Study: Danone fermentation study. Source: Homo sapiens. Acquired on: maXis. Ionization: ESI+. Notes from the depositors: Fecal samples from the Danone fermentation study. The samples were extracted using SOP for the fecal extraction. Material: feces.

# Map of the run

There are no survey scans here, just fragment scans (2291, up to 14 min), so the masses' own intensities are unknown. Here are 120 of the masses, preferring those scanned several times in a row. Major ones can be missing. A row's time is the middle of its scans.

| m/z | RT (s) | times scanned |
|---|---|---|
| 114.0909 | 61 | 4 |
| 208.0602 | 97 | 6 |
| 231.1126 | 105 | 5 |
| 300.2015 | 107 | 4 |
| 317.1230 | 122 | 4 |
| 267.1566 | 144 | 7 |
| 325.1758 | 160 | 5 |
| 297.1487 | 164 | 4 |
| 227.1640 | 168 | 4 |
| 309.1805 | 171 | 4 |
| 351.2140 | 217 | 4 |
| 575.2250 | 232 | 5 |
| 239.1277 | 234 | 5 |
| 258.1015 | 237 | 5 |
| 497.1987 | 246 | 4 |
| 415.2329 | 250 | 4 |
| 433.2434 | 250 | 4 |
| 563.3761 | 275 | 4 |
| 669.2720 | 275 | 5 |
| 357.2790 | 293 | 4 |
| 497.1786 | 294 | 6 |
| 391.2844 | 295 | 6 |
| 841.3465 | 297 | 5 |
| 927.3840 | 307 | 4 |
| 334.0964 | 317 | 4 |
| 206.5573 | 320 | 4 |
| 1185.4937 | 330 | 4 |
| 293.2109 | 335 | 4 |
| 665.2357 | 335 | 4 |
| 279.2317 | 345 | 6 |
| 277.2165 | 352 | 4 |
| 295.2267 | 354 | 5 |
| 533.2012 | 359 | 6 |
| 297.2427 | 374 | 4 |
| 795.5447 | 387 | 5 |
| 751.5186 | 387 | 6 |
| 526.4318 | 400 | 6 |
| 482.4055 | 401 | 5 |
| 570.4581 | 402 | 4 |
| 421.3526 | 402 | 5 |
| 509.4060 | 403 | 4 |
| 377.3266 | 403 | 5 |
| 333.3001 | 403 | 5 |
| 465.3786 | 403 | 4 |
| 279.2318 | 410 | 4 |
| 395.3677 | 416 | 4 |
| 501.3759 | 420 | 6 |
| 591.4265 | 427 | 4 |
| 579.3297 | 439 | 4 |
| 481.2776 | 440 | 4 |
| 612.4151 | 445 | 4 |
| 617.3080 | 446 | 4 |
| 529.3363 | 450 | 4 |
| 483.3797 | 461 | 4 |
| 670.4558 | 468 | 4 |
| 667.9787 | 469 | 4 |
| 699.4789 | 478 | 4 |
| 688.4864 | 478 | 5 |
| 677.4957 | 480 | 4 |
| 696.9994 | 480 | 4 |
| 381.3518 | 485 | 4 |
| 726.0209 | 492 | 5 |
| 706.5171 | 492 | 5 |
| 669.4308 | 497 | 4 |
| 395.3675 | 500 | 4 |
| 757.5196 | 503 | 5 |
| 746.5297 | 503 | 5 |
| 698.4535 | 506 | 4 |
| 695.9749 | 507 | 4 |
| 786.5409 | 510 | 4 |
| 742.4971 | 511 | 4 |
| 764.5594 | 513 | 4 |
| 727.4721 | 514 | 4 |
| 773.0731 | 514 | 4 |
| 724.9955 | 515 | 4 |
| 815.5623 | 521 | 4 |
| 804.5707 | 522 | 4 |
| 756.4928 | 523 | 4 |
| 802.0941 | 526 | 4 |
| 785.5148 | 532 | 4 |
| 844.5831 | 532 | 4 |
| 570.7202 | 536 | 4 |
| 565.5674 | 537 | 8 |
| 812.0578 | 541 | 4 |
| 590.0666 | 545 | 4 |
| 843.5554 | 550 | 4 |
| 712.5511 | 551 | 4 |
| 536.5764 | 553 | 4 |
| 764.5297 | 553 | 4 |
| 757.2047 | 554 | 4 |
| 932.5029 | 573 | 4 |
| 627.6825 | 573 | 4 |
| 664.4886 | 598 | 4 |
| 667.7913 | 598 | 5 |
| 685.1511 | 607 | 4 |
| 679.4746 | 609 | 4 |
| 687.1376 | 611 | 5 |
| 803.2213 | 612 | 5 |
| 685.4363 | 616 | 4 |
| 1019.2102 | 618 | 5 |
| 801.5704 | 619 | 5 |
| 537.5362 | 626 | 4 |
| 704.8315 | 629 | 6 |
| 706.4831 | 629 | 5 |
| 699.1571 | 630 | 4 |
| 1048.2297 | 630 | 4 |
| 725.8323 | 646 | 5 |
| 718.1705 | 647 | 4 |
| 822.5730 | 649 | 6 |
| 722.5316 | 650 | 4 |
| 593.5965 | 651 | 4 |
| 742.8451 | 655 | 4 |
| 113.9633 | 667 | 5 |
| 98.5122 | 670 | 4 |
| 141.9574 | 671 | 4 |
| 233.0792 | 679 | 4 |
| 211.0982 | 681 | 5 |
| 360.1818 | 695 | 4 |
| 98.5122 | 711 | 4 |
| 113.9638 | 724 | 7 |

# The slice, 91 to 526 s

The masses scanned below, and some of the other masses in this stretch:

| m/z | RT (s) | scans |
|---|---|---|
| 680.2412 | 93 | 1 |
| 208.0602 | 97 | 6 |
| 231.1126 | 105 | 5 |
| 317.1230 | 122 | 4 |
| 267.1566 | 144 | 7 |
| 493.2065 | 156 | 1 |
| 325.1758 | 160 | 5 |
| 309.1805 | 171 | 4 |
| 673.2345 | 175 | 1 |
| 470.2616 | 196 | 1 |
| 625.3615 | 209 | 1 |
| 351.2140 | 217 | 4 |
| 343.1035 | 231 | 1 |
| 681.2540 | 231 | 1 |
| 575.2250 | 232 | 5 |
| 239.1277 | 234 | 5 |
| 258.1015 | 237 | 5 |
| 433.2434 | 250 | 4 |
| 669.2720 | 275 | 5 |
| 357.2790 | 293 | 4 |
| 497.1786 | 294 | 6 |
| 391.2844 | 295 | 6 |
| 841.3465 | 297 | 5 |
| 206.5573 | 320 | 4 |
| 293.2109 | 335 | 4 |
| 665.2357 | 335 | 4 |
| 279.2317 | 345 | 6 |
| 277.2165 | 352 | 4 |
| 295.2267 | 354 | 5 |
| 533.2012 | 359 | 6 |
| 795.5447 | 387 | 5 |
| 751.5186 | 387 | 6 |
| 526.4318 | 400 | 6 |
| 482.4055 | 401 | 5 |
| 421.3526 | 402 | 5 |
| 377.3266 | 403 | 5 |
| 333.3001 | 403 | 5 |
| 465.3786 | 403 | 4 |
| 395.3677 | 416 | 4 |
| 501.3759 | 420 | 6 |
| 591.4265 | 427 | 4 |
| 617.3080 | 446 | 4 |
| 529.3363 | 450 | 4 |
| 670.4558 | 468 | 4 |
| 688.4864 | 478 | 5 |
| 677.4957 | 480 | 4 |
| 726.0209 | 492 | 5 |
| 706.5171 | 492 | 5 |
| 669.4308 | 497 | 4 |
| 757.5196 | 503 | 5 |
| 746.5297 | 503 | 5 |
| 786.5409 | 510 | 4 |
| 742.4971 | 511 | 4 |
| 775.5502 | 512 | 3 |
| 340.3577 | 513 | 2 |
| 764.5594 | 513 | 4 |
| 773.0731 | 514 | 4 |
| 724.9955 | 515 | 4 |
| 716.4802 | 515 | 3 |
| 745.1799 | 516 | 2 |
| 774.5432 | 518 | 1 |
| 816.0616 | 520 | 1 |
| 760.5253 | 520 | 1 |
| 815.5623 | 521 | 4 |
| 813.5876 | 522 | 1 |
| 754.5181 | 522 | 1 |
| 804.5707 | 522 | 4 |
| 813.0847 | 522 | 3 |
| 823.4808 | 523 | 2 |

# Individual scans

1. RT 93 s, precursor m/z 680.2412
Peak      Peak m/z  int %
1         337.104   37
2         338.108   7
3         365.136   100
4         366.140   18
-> Not annotated.

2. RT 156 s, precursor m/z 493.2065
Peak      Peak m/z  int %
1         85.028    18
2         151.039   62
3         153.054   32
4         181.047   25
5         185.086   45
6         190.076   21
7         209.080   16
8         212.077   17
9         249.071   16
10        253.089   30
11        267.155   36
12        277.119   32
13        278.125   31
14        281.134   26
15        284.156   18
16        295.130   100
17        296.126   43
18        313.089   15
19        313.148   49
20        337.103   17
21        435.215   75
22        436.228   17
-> By mass alone: 153.054 C8H9O3+, 85.028 C4H5O2+.

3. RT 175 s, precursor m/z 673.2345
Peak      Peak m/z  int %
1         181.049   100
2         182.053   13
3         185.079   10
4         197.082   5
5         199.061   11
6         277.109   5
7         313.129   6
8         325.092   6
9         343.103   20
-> Ion formula probably C30H41O17+. Another ion of the same compound would help confirm this.
Peaks:
  m/z 343.103 C15H19O9+
  m/z 325.092 C15H17O8+
  m/z 181.049 C9H9O4+

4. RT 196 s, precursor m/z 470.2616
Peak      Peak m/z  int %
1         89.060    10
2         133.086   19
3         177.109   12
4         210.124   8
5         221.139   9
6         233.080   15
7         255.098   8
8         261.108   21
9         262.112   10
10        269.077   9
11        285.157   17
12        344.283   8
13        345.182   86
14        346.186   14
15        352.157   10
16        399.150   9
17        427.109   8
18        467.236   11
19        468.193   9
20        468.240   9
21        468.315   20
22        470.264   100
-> By mass alone: 133.086 C6H13O3+, 89.060 C4H9O2+.

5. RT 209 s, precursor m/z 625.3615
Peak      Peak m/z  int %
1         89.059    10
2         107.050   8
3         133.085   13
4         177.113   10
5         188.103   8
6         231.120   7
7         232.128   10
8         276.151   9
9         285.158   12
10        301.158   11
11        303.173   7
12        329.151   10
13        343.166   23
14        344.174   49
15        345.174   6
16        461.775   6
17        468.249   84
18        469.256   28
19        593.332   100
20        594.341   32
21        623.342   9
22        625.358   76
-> Ion C34H49N4O7+, likely [M+H]+ of C34H48N4O7; structure open. A better scan would help confirm this.
Peaks:
  m/z 625.358 C34H49N4O7+ precursor
  m/z 594.341 C33H46N4O6+•
  m/z 593.332 C33H45N4O6+ (CH4O lost)
  m/z 468.249 C26H34N3O5+
  m/z 344.174 C22H22N3O+
  m/z 343.166 C22H21N3O+•
  m/z 303.173 C22H23O+
  m/z 301.158 C22H21O+
  m/z 232.128 C9H18N3O4+
  m/z 188.103 C7H14N3O3+
  m/z 107.050 C7H7O+

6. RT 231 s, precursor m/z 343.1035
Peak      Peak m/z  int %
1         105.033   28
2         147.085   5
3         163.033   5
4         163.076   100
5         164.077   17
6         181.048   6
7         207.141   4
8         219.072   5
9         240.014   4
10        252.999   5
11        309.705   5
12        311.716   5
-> Ion formula probably C16H15N4O5+.
Peaks:
  m/z 163.076 C10H11O2+
  m/z 105.033 C7H5O+

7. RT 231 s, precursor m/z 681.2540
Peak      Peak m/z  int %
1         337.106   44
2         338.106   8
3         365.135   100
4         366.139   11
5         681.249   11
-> Ion formula probably C34H42NaO13+. Another ion of the same compound would help confirm this.
Peaks:
  m/z 681.249 C34H42NaO13+ precursor
  m/z 365.135 C20H22NaO5+
  m/z 337.106 C20H17O5+

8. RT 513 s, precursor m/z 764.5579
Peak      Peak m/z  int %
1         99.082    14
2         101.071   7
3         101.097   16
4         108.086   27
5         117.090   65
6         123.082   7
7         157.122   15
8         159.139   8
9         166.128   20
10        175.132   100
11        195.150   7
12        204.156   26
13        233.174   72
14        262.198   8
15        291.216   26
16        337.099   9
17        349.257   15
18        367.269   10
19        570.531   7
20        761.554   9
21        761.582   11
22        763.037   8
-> Ion formula probably C44H79NO7P+. A better scan would help confirm this.
Peaks:
  m/z 337.099 C20H18O3P+
  m/z 233.174 C12H25O4+
  m/z 175.132 C9H19O3+
  m/z 157.122 C9H17O2+
  m/z 117.090 C6H13O2+

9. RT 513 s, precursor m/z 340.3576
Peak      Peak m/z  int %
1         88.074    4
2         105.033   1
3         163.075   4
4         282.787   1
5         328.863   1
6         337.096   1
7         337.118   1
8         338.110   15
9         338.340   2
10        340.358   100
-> Ion formula probably C22H46NO+.

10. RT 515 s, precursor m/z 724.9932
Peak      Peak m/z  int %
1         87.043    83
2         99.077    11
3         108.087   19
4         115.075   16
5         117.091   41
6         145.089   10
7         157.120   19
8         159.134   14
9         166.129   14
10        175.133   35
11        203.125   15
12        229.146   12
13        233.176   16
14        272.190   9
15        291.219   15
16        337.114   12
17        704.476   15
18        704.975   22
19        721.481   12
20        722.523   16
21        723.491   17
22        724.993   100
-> By mass alone: 117.091 C6H13O2+, 115.075 C6H11O2+, 87.043 C4H7O2+.

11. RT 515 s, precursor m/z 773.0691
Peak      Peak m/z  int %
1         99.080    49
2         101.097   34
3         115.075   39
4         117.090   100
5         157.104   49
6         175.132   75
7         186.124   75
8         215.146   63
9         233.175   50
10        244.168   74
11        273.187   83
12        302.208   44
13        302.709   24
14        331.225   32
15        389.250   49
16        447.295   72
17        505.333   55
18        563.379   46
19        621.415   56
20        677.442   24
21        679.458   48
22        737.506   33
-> By mass alone: 117.090 C6H13O2+, 115.075 C6H11O2+, 99.080 C6H11O+.

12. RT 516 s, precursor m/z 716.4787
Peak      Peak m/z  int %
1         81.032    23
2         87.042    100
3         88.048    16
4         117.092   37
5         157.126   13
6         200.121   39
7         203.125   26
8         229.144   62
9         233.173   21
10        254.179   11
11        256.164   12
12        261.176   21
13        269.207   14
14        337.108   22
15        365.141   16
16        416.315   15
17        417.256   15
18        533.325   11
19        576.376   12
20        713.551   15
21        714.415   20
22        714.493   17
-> No confident match or formula.

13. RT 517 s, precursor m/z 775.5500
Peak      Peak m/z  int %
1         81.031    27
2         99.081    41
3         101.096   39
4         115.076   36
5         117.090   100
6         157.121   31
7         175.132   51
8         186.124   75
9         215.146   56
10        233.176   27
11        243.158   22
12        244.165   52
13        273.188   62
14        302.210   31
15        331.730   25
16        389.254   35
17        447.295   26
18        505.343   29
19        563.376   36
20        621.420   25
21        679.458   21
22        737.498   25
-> By mass alone: 101.096 C6H13O+, 99.081 C6H11O+.

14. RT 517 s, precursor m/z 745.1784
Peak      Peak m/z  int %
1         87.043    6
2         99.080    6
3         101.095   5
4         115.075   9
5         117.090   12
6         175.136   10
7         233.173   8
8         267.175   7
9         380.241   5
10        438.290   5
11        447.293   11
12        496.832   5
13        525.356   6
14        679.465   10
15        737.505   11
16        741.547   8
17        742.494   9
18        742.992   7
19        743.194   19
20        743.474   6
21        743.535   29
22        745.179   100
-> By mass alone: 117.090 C6H13O2+, 99.080 C6H11O+.

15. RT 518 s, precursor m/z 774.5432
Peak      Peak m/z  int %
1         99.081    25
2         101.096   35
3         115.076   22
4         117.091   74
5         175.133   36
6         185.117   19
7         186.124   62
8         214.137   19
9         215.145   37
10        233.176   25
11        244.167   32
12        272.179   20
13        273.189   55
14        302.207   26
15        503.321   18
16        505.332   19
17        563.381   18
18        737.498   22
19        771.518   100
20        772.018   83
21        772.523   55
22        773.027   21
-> By mass alone: 117.091 C6H13O2+, 101.096 C6H13O+.

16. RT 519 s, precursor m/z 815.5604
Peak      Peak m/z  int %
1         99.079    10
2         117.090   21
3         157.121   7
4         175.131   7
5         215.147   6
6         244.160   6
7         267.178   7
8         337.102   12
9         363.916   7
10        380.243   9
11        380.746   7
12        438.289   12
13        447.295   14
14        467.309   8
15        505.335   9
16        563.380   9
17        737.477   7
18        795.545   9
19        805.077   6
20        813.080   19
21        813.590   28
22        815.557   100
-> Unknown.

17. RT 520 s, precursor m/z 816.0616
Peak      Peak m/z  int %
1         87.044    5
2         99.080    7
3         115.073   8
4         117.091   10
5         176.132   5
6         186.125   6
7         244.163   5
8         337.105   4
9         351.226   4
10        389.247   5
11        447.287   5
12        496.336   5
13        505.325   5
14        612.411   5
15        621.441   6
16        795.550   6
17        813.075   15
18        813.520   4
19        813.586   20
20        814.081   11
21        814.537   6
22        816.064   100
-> By mass alone: 117.091 C6H13O2+, 99.080 C6H11O+, 87.044 C4H7O2+.

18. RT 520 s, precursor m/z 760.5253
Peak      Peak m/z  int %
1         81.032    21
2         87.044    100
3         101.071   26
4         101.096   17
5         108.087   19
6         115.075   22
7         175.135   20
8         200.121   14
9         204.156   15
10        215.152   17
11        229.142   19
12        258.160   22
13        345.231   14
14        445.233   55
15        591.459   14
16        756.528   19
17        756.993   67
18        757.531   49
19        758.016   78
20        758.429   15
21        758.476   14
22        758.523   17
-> By mass alone: 115.075 C6H11O2+, 101.096 C6H13O+, 101.071 C4H9N2O+, 87.044 C4H7O2+.

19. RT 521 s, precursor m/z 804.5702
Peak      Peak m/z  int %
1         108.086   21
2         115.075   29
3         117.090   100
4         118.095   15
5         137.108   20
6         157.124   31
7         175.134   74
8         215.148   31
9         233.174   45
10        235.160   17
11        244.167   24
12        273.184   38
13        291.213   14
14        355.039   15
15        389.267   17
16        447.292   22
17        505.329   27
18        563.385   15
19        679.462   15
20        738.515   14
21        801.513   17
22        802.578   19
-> By mass alone: 117.090 C6H13O2+, 115.075 C6H11O2+.

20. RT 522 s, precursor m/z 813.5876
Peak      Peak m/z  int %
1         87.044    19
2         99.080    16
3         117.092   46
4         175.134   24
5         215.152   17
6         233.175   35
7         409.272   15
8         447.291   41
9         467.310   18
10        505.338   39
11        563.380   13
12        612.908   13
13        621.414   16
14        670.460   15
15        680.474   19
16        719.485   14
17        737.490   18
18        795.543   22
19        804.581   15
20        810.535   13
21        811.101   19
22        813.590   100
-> By mass alone: 99.080 C6H11O+, 87.044 C4H7O2+.

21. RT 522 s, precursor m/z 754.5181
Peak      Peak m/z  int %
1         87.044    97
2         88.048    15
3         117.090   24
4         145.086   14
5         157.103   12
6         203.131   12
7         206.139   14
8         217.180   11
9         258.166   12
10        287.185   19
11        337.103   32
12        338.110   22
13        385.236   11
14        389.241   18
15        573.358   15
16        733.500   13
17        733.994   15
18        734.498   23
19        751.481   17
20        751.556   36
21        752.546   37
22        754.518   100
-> By mass alone: 145.086 C7H13O3+, 117.090 C6H13O2+, 87.044 C4H7O2+.

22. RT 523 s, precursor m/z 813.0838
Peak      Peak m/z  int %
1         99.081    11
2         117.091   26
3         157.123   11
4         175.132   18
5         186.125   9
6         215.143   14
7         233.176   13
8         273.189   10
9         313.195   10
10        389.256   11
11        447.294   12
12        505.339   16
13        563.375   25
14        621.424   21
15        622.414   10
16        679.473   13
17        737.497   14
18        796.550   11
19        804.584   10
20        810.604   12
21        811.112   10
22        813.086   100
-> By mass alone: 117.091 C6H13O2+, 99.081 C6H11O+.

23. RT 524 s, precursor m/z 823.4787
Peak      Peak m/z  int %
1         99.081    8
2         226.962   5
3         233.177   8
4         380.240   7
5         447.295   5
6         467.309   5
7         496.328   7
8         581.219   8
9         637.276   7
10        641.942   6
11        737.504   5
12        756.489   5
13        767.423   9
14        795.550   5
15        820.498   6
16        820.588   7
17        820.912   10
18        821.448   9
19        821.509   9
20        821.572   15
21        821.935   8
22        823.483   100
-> Ion formula probably C42H72NaO14+. A better scan would help confirm this.

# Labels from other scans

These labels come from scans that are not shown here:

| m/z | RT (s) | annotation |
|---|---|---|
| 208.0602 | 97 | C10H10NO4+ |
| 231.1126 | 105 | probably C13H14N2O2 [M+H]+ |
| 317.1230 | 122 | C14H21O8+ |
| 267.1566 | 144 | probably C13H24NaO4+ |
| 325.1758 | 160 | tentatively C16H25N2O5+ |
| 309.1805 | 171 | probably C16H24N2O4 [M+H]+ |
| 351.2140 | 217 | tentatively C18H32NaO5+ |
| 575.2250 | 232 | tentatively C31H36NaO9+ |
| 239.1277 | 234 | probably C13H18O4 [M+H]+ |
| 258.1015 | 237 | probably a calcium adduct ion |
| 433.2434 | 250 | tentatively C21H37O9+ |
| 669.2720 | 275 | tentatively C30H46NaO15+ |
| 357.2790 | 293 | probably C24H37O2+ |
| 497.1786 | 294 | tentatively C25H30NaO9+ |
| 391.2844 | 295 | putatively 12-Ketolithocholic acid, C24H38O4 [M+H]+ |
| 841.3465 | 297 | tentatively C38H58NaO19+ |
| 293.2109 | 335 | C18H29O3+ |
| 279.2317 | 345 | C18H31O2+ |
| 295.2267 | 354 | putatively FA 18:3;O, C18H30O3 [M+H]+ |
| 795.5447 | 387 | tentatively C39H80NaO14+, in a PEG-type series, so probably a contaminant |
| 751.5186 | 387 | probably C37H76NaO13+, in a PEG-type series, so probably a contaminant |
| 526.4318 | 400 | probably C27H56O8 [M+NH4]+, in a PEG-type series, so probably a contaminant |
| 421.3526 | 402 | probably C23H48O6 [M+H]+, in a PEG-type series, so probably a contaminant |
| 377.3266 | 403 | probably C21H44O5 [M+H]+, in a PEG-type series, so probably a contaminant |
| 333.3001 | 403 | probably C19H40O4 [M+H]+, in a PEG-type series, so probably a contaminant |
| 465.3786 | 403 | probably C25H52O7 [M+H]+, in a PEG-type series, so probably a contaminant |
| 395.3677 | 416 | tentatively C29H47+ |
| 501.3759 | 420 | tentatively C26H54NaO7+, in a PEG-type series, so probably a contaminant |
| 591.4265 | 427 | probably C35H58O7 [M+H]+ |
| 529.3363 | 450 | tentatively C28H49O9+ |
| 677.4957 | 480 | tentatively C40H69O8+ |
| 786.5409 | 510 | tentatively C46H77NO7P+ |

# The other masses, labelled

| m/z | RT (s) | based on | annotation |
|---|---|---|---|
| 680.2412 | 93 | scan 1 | unknown |
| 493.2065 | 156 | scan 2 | unknown |
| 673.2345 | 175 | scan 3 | tentatively C30H41O17+ |
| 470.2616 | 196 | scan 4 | unknown |
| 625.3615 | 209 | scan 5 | probably C34H48N4O7 [M+H]+ |
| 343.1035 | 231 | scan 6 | tentatively C16H15N4O5+ |
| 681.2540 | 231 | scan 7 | tentatively C34H42NaO13+ |
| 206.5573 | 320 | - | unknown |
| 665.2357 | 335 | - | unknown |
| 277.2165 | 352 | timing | probably [M+H-H2O]+ of the molecule that gives 295.2267 (putatively FA 18:3;O) |
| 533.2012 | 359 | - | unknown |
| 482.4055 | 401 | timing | probably [M+NH4]+ of the molecule that gives 465.3786 (C25H52O7), in a PEG-type series, so probably a contaminant |
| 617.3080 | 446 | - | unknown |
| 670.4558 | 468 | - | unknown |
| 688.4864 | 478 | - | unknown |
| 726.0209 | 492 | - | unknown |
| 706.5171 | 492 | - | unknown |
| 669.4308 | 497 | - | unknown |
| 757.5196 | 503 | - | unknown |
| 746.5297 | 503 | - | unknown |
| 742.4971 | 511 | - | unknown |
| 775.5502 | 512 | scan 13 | unknown |
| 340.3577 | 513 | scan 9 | tentatively C22H46NO+ |
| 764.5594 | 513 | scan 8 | tentatively C44H79NO7P+ |
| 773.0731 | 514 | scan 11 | unknown |
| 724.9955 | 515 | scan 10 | unknown |
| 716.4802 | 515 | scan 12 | unknown |
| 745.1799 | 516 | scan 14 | unknown |
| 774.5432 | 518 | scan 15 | unknown |
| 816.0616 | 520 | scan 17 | unknown |
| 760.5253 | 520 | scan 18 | unknown |
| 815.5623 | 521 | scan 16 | unknown |
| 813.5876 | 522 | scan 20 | unknown |
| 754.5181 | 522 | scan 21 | unknown |
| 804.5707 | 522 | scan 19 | unknown |
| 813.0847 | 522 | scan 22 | unknown |
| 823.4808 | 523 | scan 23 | tentatively C42H72NaO14+ |

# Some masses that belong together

- At 354 s, 2 masses probably come from one molecule, putatively FA 18:3;O (C18H30O3): 295.2267 [M+H]+ and 277.2165 [M+H-H2O]+.
- At 403 s, 2 masses probably come from one molecule, C25H52O7, in a PEG-type series, so probably a contaminant: 465.3786 [M+H]+ and 482.4055 [M+NH4]+.